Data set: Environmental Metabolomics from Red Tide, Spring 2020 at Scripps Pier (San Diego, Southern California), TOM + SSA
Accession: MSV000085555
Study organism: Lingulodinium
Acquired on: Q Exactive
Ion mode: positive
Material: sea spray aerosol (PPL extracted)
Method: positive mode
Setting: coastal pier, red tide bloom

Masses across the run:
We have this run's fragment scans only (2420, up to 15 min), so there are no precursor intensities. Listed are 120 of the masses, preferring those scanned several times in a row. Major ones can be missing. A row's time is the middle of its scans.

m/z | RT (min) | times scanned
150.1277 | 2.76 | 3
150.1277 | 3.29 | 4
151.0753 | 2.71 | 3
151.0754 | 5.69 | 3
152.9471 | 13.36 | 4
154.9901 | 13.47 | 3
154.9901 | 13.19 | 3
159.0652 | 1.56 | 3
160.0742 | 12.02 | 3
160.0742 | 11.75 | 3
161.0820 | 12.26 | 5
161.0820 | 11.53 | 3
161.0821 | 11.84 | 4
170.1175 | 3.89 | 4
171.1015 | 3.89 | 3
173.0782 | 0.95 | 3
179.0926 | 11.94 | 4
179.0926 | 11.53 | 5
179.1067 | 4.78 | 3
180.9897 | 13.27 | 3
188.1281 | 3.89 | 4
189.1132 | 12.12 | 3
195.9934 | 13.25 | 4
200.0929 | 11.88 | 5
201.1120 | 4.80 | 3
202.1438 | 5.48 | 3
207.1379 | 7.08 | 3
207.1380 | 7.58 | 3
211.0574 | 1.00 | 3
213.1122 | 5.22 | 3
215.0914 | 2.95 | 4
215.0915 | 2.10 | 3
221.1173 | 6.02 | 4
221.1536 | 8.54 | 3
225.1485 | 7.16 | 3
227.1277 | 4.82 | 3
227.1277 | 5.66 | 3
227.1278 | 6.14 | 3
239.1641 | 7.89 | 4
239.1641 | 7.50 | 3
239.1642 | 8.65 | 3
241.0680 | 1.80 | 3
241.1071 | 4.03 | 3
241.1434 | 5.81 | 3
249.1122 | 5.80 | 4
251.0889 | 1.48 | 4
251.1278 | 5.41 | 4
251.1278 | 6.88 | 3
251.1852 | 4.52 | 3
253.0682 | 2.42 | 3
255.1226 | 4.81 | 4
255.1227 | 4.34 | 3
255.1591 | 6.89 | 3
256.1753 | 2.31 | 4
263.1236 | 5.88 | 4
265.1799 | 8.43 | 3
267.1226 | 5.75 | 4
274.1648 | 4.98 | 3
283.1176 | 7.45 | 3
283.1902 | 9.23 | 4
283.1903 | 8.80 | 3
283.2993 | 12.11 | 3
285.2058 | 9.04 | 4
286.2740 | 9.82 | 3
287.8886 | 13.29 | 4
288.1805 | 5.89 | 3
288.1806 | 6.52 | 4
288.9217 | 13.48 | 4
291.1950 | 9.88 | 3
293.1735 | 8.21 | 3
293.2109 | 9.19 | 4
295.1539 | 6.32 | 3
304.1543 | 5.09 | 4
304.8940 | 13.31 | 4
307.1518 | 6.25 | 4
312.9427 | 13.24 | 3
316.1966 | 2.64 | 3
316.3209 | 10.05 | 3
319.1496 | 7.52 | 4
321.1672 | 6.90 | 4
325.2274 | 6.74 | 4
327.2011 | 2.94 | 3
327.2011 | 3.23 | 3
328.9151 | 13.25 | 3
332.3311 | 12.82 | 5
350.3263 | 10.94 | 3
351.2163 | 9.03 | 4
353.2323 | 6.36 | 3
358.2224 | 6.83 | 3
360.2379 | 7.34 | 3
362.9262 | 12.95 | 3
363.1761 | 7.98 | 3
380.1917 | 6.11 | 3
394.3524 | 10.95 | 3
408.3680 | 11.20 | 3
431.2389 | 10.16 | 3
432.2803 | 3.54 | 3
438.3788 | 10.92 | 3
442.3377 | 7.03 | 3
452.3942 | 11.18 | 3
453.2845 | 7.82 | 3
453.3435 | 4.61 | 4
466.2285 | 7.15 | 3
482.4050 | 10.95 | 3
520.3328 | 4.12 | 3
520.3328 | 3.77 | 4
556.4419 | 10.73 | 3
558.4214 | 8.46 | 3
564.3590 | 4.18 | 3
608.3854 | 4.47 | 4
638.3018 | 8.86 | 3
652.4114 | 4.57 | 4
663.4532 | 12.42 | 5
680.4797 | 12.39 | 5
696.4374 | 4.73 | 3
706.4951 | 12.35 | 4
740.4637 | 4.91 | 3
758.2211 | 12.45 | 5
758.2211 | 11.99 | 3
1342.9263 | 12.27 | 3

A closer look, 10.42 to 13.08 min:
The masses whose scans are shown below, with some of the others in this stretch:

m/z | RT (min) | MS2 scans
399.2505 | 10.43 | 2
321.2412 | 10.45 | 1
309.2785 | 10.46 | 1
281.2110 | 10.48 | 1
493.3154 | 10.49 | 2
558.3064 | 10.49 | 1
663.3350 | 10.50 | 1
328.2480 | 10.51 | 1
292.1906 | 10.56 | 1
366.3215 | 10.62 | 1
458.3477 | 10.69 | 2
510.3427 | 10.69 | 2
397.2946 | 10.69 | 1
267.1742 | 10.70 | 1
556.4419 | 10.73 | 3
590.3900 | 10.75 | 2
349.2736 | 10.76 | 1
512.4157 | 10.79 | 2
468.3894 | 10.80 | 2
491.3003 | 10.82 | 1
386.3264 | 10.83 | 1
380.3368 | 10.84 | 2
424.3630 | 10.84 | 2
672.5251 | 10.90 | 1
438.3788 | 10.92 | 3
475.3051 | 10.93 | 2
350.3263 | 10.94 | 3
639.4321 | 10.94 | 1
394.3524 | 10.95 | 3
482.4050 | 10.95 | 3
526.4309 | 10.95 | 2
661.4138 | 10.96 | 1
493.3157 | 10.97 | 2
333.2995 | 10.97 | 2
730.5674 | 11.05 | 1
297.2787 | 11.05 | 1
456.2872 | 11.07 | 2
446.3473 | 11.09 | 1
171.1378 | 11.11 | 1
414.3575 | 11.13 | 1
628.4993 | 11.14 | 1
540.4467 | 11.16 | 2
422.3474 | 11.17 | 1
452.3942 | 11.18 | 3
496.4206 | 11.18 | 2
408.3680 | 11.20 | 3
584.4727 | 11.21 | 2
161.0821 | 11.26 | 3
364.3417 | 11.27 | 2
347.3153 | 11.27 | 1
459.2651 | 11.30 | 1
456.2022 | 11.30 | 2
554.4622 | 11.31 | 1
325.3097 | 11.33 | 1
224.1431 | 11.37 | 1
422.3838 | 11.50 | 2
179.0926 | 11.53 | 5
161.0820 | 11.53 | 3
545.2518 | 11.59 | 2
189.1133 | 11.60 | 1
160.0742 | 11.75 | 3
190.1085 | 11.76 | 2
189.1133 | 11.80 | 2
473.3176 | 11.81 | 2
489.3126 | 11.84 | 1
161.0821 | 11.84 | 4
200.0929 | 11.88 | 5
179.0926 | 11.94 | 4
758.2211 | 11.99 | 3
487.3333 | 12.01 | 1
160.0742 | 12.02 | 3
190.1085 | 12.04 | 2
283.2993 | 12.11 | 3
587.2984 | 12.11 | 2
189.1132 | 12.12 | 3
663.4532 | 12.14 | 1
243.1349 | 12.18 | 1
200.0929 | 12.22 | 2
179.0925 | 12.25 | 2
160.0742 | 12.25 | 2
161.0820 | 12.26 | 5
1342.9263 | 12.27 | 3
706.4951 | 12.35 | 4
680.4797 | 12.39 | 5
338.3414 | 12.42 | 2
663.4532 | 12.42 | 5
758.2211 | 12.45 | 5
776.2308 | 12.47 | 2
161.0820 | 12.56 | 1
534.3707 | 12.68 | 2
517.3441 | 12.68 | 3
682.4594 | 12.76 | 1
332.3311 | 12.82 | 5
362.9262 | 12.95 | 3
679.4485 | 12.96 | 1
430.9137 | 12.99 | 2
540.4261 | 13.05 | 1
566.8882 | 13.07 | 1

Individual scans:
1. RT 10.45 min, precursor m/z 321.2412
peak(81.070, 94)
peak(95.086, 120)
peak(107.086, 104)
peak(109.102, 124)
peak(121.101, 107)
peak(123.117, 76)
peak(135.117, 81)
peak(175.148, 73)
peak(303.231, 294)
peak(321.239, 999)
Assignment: Fragments: 135.117 C10H15+, 123.117 C9H15+, 109.102 C8H13+, 107.086 C8H11+, 95.086 C7H11+, 81.070 C6H9+. Putatively 6-Oxocativic acid (C20H32O3, [M+H]+): CC1(C)CCCC2(C)C(CCC(C)CC(=O)O)C(C)=CC(=O)C12 Alternative with the same formula: CC1=C(CCC(C)CC(=O)O)C2(C)CCCC(C)(C)C2C(=O)C1. Class: Lipids and lipid-like molecules > Prenol lipids.

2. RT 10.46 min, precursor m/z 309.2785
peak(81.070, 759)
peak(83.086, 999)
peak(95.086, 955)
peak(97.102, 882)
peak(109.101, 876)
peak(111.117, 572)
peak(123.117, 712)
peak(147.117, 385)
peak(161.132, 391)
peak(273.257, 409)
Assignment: Peaks explained: 95.086 C7H11+, 83.086 C6H11+. Ion formula C20H37O2+; adduct and structure open. (p = 1.00)

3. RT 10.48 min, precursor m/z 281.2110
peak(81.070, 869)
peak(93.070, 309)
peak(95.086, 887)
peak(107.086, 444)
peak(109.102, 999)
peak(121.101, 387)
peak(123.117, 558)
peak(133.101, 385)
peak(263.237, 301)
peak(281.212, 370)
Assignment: Fragment formulas: 109.102 C8H13+, 95.086 C7H11+, 81.070 C6H9+. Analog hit: bempedoic acid | CC(C)(CCCCCC(O)CCCCCC(C)(C)C(=O)O)C(=O)O | [M+H-2H2O]+ | delta -28.0313 | -C2H4. 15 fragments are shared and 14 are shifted. Ion formula C17H29O3+. The link is tentative.

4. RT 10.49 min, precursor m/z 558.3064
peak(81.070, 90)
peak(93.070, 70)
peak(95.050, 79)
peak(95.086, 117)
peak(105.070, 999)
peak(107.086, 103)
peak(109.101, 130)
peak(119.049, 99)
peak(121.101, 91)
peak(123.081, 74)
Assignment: C31H44NO8+ fits the precursor's mass; [M+NH4]+ of C31H40O8. Structure not assigned.

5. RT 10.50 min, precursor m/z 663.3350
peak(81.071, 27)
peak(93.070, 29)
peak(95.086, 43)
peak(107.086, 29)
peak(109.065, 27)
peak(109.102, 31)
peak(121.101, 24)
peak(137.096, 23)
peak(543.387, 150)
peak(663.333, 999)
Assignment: Low-mass fragments fit 109.102 C8H13+, 107.086 C8H11+, 95.086 C7H11+, 93.070 C7H9+, 81.071 C6H9+. Candidate ion formulas, none certain: C27H55N2O14S+, score 0.23. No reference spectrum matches.

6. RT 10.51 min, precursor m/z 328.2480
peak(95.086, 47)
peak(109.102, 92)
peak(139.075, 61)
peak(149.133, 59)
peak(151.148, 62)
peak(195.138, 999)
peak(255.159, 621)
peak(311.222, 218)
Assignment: Ion formula C18H34NO4+; adduct and structure open. (p = 0.99)

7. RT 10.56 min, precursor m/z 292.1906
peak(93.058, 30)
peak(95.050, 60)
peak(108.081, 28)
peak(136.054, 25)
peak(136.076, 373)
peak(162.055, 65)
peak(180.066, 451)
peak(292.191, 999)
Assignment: C17H26NO3+; most likely C17H25NO3 as [M+H]+. No structure assigned. (p = 0.96). Class: Benzene and substituted derivatives.
Structure candidates for C17H25NO3 [M+H]+, most likely first: octyl 4-acetamidobenzoate, CCCCCCCCOC(=O)c1ccc(NC(C)=O)cc1 (in silico) 14%; CCCCCCCCOC(=O)c1ccc(N(C)C=O)cc1 (in silico) 5%; none of these 81%

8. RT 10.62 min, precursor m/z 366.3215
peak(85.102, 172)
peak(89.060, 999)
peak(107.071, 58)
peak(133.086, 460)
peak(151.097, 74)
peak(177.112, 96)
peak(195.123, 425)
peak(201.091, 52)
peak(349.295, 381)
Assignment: C19H44NO5+; most likely C19H40O5 as [M+NH4]+. No structure assigned. (p = 0.98). Class: Organooxygen compounds.
Structure candidates for C19H40O5 [M+NH4]+, most likely first: 2-[2-[2-(2-undecoxyethoxy)ethoxy]ethoxy]ethanol, CCCCCCCCCCCOCCOCCOCCOCCO 49%; none of these 51%

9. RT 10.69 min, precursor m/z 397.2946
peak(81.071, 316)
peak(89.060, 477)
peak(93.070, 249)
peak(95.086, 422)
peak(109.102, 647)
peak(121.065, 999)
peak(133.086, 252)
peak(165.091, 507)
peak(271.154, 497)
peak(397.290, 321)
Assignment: C23H41O5+; most likely C23H40O5 as [M+H]+. No structure assigned. (p = 0.86).
Structure candidates for C23H40O5 [M+H]+, most likely first: nonoxynol 4, CCCCCCCCCc1ccc(OCCOCCOCCOCCO)cc1 22%; none of these 78%

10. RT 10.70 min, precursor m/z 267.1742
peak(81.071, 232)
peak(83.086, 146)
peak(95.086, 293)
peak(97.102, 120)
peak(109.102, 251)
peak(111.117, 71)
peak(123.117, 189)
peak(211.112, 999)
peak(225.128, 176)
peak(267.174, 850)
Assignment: Ion formula C19H23O+; adduct and structure open. (p = 1.00)

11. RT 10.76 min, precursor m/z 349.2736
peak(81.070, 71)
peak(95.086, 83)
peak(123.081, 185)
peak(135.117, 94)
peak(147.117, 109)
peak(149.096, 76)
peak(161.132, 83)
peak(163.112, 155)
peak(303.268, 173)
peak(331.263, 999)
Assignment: Ion formula C22H37O3+; adduct and structure open. (p = 1.00).
Structure candidates for C22H36O3 [M+H]+, most likely first: CC=Cc1oc(CCCCCCCCCCCCC(=O)O)c(C)c1C (in silico) 6%; CCCC=Cc1oc(CCCCCCCCCCC(=O)O)c(C)c1C 6%; none of these 88%

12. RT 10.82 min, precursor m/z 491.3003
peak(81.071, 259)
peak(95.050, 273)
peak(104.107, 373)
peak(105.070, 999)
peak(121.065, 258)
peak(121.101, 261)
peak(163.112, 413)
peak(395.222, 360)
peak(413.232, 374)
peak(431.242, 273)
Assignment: Assigned product ions: 163.112 C11H15O+, 105.070 C8H9+. Ion formula C28H43O7+; adduct and structure open. (p = 0.90)

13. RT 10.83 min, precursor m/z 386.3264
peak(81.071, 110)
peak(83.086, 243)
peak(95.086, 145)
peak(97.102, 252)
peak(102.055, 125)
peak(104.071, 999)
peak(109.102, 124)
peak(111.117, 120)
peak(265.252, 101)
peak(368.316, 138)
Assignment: Ion formula C22H44NO4+; adduct and structure open. (p = 1.00)

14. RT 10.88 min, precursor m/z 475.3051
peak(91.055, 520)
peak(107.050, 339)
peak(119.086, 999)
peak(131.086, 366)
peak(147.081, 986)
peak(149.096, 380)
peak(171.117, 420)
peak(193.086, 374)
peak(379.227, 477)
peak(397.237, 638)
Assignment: Peaks explained: 397.237 C25H33O4+, 147.081 C10H11O+, 119.086 C9H11+, 91.055 C7H7+. Ion formula C28H43O6+; adduct and structure open. (p = 1.00)

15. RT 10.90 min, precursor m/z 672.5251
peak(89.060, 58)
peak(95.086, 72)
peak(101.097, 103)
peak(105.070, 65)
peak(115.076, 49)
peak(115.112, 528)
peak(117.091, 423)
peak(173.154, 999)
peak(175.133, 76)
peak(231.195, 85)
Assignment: C34H74NO11+; most likely C34H70O11 as [M+NH4]+. No structure assigned. (p = 0.93). Class: Organooxygen compounds.
Structure candidates for C34H70O11 [M+NH4]+, most likely first: CCCCOC(C)COC(C)COC(C)COC(C)COC(C)COC(C)COC(C)COC(C)COC(C)COC(C)CO 15%; CCCCOCC(C)OCC(C)OCC(C)OCC(C)OCC(C)OCC(C)OCC(C)OCC(C)OCC(C)OCC(C)O (in silico) 12%; none of these 73%

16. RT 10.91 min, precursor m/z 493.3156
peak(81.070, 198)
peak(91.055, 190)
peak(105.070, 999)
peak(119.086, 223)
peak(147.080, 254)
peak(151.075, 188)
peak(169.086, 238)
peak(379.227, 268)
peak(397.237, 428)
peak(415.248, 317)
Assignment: Ion formula C28H45O7+; adduct and structure open. (p = 0.96)

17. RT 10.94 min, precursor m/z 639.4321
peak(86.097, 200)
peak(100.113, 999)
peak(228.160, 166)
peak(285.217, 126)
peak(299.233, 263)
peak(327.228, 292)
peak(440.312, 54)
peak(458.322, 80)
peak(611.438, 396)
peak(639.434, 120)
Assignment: Assigned product ions: 611.438 C32H59N4O7+, 327.228 C17H31N2O4+, 299.233 C16H31N2O3+, 100.113 C6H14N+. C33H59N4O8+; most likely C33H58N4O8 as [M+H]+. No structure assigned. (p = 1.00) Class: Peptidomimetics.

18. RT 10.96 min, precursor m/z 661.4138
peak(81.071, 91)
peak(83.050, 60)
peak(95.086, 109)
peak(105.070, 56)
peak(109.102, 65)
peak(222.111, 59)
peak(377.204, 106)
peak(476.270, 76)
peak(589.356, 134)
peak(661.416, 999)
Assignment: Comes out with scan 17, and together they fit one molecule, C33H58N4O8, as [M+H]+ there and [M+Na]+ here. That would make the ion C33H58N4NaO8+.
Structure candidates for C33H58N4O8 [M+Na]+, most likely first: Sporidesmolide-I, CC(C)CC1N=C(O)C(C(C)C)N=C(O)C(C(C)C)OC(=O)C(CC(C)C)N(C)C(=O)C(C(C)C)N=C(O)C(C(C)C)OC1=O 13%; CC(C)CC1NC(=O)C(C(C)C)NC(=O)CC(C)COC(=O)C(CC(C)C)N(C)C(=O)C(C(C)C)NC(=O)C(C(C)C)OC1=O 11%; none of these 76%

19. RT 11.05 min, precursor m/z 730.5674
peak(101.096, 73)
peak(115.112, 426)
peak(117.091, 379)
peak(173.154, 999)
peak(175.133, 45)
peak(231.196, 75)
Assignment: C37H80NO12+; most likely C37H76O12 as [M+NH4]+. No structure assigned. (p = 0.91). Class: Organooxygen compounds.
Structure candidates for C37H76O12 [M+NH4]+, most likely first: CCCCOCC(C)OCC(C)OCC(C)OCC(C)OCC(C)OCC(C)OCC(C)OCC(C)OCC(C)OCC(C)OCC(C)O 38%; CCCCOC(C)COC(C)COC(C)COC(C)COC(C)COC(C)COC(C)COC(C)COC(C)COC(C)COC(C)CO 13%; CCCCOCCCOCCCOCCCOCCCOCCCOCCCOCCCOCCCOCCCOCCCOCCCO 3%; none of these 46%

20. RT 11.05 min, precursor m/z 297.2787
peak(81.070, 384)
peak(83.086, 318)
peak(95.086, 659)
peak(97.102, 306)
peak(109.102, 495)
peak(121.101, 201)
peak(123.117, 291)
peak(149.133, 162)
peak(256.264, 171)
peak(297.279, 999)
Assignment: C19H37O2+; most likely C19H36O2 as [M+H]+. No structure assigned. (p = 0.79)

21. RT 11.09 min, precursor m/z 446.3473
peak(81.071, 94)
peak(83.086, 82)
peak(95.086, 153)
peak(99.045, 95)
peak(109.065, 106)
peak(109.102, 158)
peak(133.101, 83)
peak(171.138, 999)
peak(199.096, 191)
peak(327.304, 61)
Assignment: Assigned ions: 199.096 C10H15O4+, 171.138 C10H19O2+, 109.102 C8H13+, 109.065 C7H9O+, 99.045 C5H7O2+, 95.086 C7H11+. C24H48NO6+; most likely C24H44O6 as [M+NH4]+. No structure assigned. (p = 0.91) Class: Fatty Acyls.

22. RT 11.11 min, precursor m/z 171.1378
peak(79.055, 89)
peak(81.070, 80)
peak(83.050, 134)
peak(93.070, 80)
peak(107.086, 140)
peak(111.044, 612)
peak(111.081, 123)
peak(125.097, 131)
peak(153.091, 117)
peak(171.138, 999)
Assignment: Precursor loses C2H6O to 125.097. C10H19O2+; most likely C10H18O2 as [M+H]+. No structure assigned. (p = 0.93)

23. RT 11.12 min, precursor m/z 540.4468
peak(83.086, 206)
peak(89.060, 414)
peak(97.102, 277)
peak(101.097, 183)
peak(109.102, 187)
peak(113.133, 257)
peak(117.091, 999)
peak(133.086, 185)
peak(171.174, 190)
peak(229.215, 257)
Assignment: Peaks explained: 117.091 C6H13O2+, 113.133 C8H17+, 97.102 C7H13+. C28H62NO8+; most likely C28H58O8 as [M+NH4]+. No structure assigned. (p = 0.90) Class: Organooxygen compounds.

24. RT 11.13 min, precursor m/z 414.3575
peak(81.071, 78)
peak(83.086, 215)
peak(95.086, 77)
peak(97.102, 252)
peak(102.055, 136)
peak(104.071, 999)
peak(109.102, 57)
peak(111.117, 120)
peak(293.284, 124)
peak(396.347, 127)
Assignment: Ion formula C24H48NO4+; adduct and structure open. (p = 1.00) Class: Carboxylic acids and derivatives.

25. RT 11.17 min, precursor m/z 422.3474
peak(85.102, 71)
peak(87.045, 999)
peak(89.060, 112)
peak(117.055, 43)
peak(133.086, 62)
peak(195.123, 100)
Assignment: C22H48NO6+; most likely C22H44O6 as [M+NH4]+. No structure assigned. (p = 0.84).
Structure candidates for C22H44O6 [M+NH4]+, most likely first: 2-[2-[2-(2-dodecoxyethoxy)ethoxy]ethoxy]ethyl acetate, CCCCCCCCCCCCOCCOCCOCCOCCOC(C)=O 23%; methyl 3-[2-[2-(2-dodecoxyethoxy)ethoxy]ethoxy]propanoate, CCCCCCCCCCCCOCCOCCOCCOCCC(=O)OC 14%; none of these 63%

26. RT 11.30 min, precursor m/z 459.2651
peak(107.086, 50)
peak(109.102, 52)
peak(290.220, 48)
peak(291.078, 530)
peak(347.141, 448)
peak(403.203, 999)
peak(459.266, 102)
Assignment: Precursor loses C4H8 to 403.203. Assigned product ions: 403.203 C23H32O4P+, 347.141 C19H24O4P+, 291.078 C15H16O4P+. Ion formula probably C27H40O4P+. (p = 0.54)

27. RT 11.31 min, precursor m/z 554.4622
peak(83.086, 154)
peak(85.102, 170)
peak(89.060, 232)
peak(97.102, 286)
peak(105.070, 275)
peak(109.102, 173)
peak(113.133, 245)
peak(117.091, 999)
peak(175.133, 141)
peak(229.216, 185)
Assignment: C29H64NO8+; most likely C29H60O8 as [M+NH4]+. No structure assigned. (p = 0.93). Class: Organooxygen compounds.
Structure candidates for C29H60O8 [M+NH4]+, most likely first: CCCCCCCCOCC(C)OCC(C)OCC(C)OCC(C)OCC(C)OCC(C)OCC(C)O (in silico) 14%; none of these 86%

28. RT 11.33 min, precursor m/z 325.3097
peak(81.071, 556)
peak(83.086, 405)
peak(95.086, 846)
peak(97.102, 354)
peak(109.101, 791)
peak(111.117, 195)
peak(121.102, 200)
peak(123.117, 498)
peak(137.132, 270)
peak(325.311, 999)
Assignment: C21H41O2+; most likely C21H40O2 as [M+H]+. No structure assigned. (p = 0.73)

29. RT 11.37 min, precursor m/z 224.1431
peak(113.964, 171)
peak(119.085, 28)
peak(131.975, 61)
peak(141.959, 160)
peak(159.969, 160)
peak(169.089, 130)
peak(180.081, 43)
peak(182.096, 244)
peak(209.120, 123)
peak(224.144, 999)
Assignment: Ion formula C16H18N+; adduct and structure open. (p = 0.99).
Structure candidates for C16H17N [M+H]+, most likely first: N-(2-methylprop-1-enyl)-N-phenylaniline, CC(C)=CN(c1ccccc1)c1ccccc1 10%; none of these 90%

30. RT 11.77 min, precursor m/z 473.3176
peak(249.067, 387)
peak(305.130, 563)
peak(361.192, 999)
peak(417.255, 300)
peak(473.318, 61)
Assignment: Fragment formulas: 417.255 C25H38O3P+, 361.192 C21H30O3P+, 305.130 C17H22O3P+, 249.067 C13H14O3P+. C29H46O3P+; most likely C29H45O3P as [M+H]+. No structure assigned. (p = 0.93). Class: Benzene and substituted derivatives.
Structure candidates for C29H45O3P [M+H]+, most likely first: CC(C)(C)c1ccc(OP(C)(=O)Oc2ccc(C(C)(C)C)cc2C(C)(C)C)c(C(C)(C)C)c1 25%; bis(2,4-ditert-butylphenyl) methyl phosphite, COP(Oc1ccc(C(C)(C)C)cc1C(C)(C)C)Oc1ccc(C(C)(C)C)cc1C(C)(C)C 14%; Cc1cc(C(C)(C)C)c(OP(O)Oc2ccc(C(C)(C)C)cc2C(C)(C)C)c(C(C)(C)C)c1 11%; none of these 50%

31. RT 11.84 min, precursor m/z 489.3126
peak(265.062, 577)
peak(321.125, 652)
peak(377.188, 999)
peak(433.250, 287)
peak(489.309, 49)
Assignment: C29H46O4P+; most likely C29H45O4P as [M+H]+. No structure assigned. (p = 0.95) Class: Organic phosphoric acids and derivatives.

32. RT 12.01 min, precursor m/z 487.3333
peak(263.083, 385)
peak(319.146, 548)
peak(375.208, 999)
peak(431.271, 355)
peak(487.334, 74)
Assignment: C30H48O3P+; most likely C30H47O3P as [M+H]+. No structure assigned. (p = 0.98). Class: Benzene and substituted derivatives.
Structure candidates for C30H47O3P [M+H]+, most likely first: CCP(=O)(Oc1ccc(C(C)(C)C)cc1C(C)(C)C)Oc1ccc(C(C)(C)C)cc1C(C)(C)C (in silico) 8%; bis(2,4-ditert-butyl-6-methylphenyl) hydrogen phosphite, Cc1cc(C(C)(C)C)cc(C(C)(C)C)c1OP(O)Oc1c(C)cc(C(C)(C)C)cc1C(C)(C)C 6%; bis(2,4-ditert-butylphenyl) ethyl phosphite, CCOP(Oc1ccc(C(C)(C)C)cc1C(C)(C)C)Oc1ccc(C(C)(C)C)cc1C(C)(C)C 4%; bis(2,6-ditert-butyl-4-methylphenyl) hydrogen phosphite, Cc1cc(C(C)(C)C)c(OP(O)Oc2c(C(C)(C)C)cc(C)cc2C(C)(C)C)c(C(C)(C)C)c1 4%; none of these 78%

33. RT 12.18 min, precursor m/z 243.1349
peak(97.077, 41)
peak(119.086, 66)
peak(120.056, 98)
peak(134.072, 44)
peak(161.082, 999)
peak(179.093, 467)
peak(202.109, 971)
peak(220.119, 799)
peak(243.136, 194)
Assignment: Ion formula C12H15N6+; adduct and structure open. This ion alone may not settle the call. (p = 0.97)

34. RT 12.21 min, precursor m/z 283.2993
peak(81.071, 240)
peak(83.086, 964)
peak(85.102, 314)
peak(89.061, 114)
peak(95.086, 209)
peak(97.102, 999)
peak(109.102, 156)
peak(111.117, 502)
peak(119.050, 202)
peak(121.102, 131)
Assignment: Ion formula C19H39O+; adduct and structure open. (p = 0.95)

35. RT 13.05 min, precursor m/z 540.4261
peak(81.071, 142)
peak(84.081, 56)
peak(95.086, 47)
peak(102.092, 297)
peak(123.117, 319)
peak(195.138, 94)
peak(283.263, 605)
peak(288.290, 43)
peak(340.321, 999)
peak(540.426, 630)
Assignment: C31H58NO6+; most likely C31H57NO6 as [M+H]+. No structure assigned. (p = 0.95). Class: Fatty Acyls.
Structure candidates for C31H57NO6 [M+H]+, most likely first: CCCCCCCCCCCCCCCC(=O)OCCN1C(C)(C)CC(OC(=O)CCC(=O)O)CC1(C)C (in silico) 23%; none of these 77%

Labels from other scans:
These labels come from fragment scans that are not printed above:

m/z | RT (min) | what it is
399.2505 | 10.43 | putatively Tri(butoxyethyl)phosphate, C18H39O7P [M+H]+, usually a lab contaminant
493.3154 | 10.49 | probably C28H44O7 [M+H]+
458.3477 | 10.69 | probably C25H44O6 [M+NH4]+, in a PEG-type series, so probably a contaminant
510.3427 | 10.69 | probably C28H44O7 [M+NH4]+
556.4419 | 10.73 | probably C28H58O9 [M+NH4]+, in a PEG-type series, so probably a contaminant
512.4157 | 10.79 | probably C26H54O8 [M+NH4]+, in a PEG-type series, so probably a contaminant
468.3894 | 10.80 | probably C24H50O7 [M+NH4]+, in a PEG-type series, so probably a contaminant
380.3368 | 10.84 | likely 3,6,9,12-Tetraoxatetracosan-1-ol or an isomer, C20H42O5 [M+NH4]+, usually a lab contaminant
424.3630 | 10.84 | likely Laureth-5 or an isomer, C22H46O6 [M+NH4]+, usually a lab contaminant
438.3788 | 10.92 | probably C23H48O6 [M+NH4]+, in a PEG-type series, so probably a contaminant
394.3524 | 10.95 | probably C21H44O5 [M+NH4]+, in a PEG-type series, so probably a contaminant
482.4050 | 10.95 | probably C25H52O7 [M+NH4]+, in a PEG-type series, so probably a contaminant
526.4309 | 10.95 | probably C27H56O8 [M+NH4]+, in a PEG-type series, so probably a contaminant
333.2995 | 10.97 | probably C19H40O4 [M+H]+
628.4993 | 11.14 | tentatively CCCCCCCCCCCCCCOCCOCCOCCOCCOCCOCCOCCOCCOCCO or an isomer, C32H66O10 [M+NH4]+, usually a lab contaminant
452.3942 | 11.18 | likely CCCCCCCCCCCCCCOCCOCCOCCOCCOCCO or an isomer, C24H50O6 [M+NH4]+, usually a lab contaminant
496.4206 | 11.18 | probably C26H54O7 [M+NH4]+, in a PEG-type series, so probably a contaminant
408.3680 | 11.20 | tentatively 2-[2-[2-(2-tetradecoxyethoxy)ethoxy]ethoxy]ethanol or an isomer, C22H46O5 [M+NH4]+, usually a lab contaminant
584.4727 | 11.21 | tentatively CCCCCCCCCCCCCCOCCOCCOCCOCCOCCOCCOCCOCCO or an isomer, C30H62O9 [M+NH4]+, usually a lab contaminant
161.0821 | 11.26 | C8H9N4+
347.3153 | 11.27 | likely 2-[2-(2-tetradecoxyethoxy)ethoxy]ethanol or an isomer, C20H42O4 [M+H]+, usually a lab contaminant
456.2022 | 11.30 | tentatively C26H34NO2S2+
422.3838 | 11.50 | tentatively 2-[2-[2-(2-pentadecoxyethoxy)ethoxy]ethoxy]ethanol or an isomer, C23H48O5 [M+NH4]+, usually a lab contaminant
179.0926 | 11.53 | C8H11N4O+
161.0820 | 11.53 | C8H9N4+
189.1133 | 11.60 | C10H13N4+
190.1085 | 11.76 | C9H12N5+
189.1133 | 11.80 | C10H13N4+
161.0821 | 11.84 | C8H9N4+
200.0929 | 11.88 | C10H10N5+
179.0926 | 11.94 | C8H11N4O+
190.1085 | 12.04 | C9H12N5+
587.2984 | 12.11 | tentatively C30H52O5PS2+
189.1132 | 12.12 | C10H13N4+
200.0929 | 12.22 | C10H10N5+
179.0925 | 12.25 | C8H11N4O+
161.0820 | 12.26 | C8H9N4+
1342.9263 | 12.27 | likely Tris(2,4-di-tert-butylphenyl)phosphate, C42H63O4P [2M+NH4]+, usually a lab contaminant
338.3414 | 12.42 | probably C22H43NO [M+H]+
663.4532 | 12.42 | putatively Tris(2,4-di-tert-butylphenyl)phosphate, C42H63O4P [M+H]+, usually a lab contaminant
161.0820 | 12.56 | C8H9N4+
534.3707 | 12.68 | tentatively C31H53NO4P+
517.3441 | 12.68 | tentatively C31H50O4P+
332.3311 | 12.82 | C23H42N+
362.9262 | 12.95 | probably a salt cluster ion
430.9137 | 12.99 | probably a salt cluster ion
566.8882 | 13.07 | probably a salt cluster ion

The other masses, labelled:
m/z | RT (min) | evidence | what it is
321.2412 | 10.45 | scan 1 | putatively 6-Oxocativic acid or an isomer, C20H32O3 [M+H]+
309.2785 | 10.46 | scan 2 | C20H37O2+
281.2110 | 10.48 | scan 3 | C17H29O3+
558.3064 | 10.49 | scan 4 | probably C31H40O8 [M+NH4]+
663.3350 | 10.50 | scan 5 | unlabelled
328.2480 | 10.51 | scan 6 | C18H34NO4+
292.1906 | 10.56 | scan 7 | probably C17H25NO3 [M+H]+
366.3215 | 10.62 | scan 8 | probably C19H40O5 [M+NH4]+, in a PEG-type series, so probably a contaminant
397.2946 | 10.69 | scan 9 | probably C23H40O5 [M+H]+
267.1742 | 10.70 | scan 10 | C19H23O+
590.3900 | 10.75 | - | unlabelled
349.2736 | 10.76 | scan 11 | C22H37O3+
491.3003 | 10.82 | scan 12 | C28H43O7+
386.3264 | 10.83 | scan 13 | C22H44NO4+
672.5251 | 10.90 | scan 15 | probably C34H70O11 [M+NH4]+, in a PEG-type series, so probably a contaminant
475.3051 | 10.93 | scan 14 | C28H43O6+
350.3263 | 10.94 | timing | probably [M+NH4]+ of the molecule that gives 333.2995 (C19H40O4)
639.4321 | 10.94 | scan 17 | probably C33H58N4O8 [M+H]+
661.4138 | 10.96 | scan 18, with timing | probably [M+Na]+ of the molecule that gives 639.4321 (C33H58N4O8)
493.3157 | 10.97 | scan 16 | C28H45O7+
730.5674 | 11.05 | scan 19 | probably C37H76O12 [M+NH4]+
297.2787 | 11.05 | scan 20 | probably C19H36O2 [M+H]+
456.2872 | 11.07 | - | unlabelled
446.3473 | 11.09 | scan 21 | probably C24H44O6 [M+NH4]+
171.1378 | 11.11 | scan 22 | probably C10H18O2 [M+H]+
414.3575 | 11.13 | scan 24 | C24H48NO4+
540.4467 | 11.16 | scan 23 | probably C28H58O8 [M+NH4]+, in a PEG-type series, so probably a contaminant
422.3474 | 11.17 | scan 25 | probably C22H44O6 [M+NH4]+
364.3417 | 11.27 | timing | probably [M+NH4]+ of the molecule that gives 347.3153 (likely 2-[2-(2-tetradecoxyethoxy)ethoxy]ethanol or an isomer), usually a lab contaminant
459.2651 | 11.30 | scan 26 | tentatively C27H40O4P+
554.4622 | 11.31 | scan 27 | probably C29H60O8 [M+NH4]+
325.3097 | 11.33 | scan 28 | probably C21H40O2 [M+H]+
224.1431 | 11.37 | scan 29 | C16H18N+
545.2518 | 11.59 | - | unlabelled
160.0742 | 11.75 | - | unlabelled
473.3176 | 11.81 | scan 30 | probably C29H45O3P [M+H]+
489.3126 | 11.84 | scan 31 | probably C29H45O4P [M+H]+
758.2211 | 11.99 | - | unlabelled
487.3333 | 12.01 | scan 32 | probably C30H47O3P [M+H]+
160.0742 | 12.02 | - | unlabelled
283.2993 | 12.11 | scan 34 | C19H39O+
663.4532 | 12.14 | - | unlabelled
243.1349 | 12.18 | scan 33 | probably C12H15N6+
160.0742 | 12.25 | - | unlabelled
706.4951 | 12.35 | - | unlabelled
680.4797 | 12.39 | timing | probably [M+NH4]+ of the molecule that gives 663.4532 (putatively Tris(2,4-di-tert-butylphenyl)phosphate), usually a lab contaminant
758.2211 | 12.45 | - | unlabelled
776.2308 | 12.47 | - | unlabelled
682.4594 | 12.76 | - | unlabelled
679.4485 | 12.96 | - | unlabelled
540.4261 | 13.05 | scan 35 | probably C31H57NO6 [M+H]+

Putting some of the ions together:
- At 10.94 min, 2 masses probably come from one molecule, C33H58N4O8: 639.4321 [M+H]+ and 661.4138 [M+Na]+.
- At 10.97 min, 2 masses probably come from one molecule, C19H40O4: 333.2995 [M+H]+ and 350.3263 [M+NH4]+.
- At 11.27 min, 2 masses probably come from one molecule, likely 2-[2-(2-tetradecoxyethoxy)ethoxy]ethanol or an isomer (C20H42O4), usually a lab contaminant: 347.3153 [M+H]+ and 364.3417 [M+NH4]+.
- At 12.42 min, 2 masses probably come from one molecule, putatively Tris(2,4-di-tert-butylphenyl)phosphate (C42H63O4P), usually a lab contaminant: 663.4532 [M+H]+ and 680.4797 [M+NH4]+.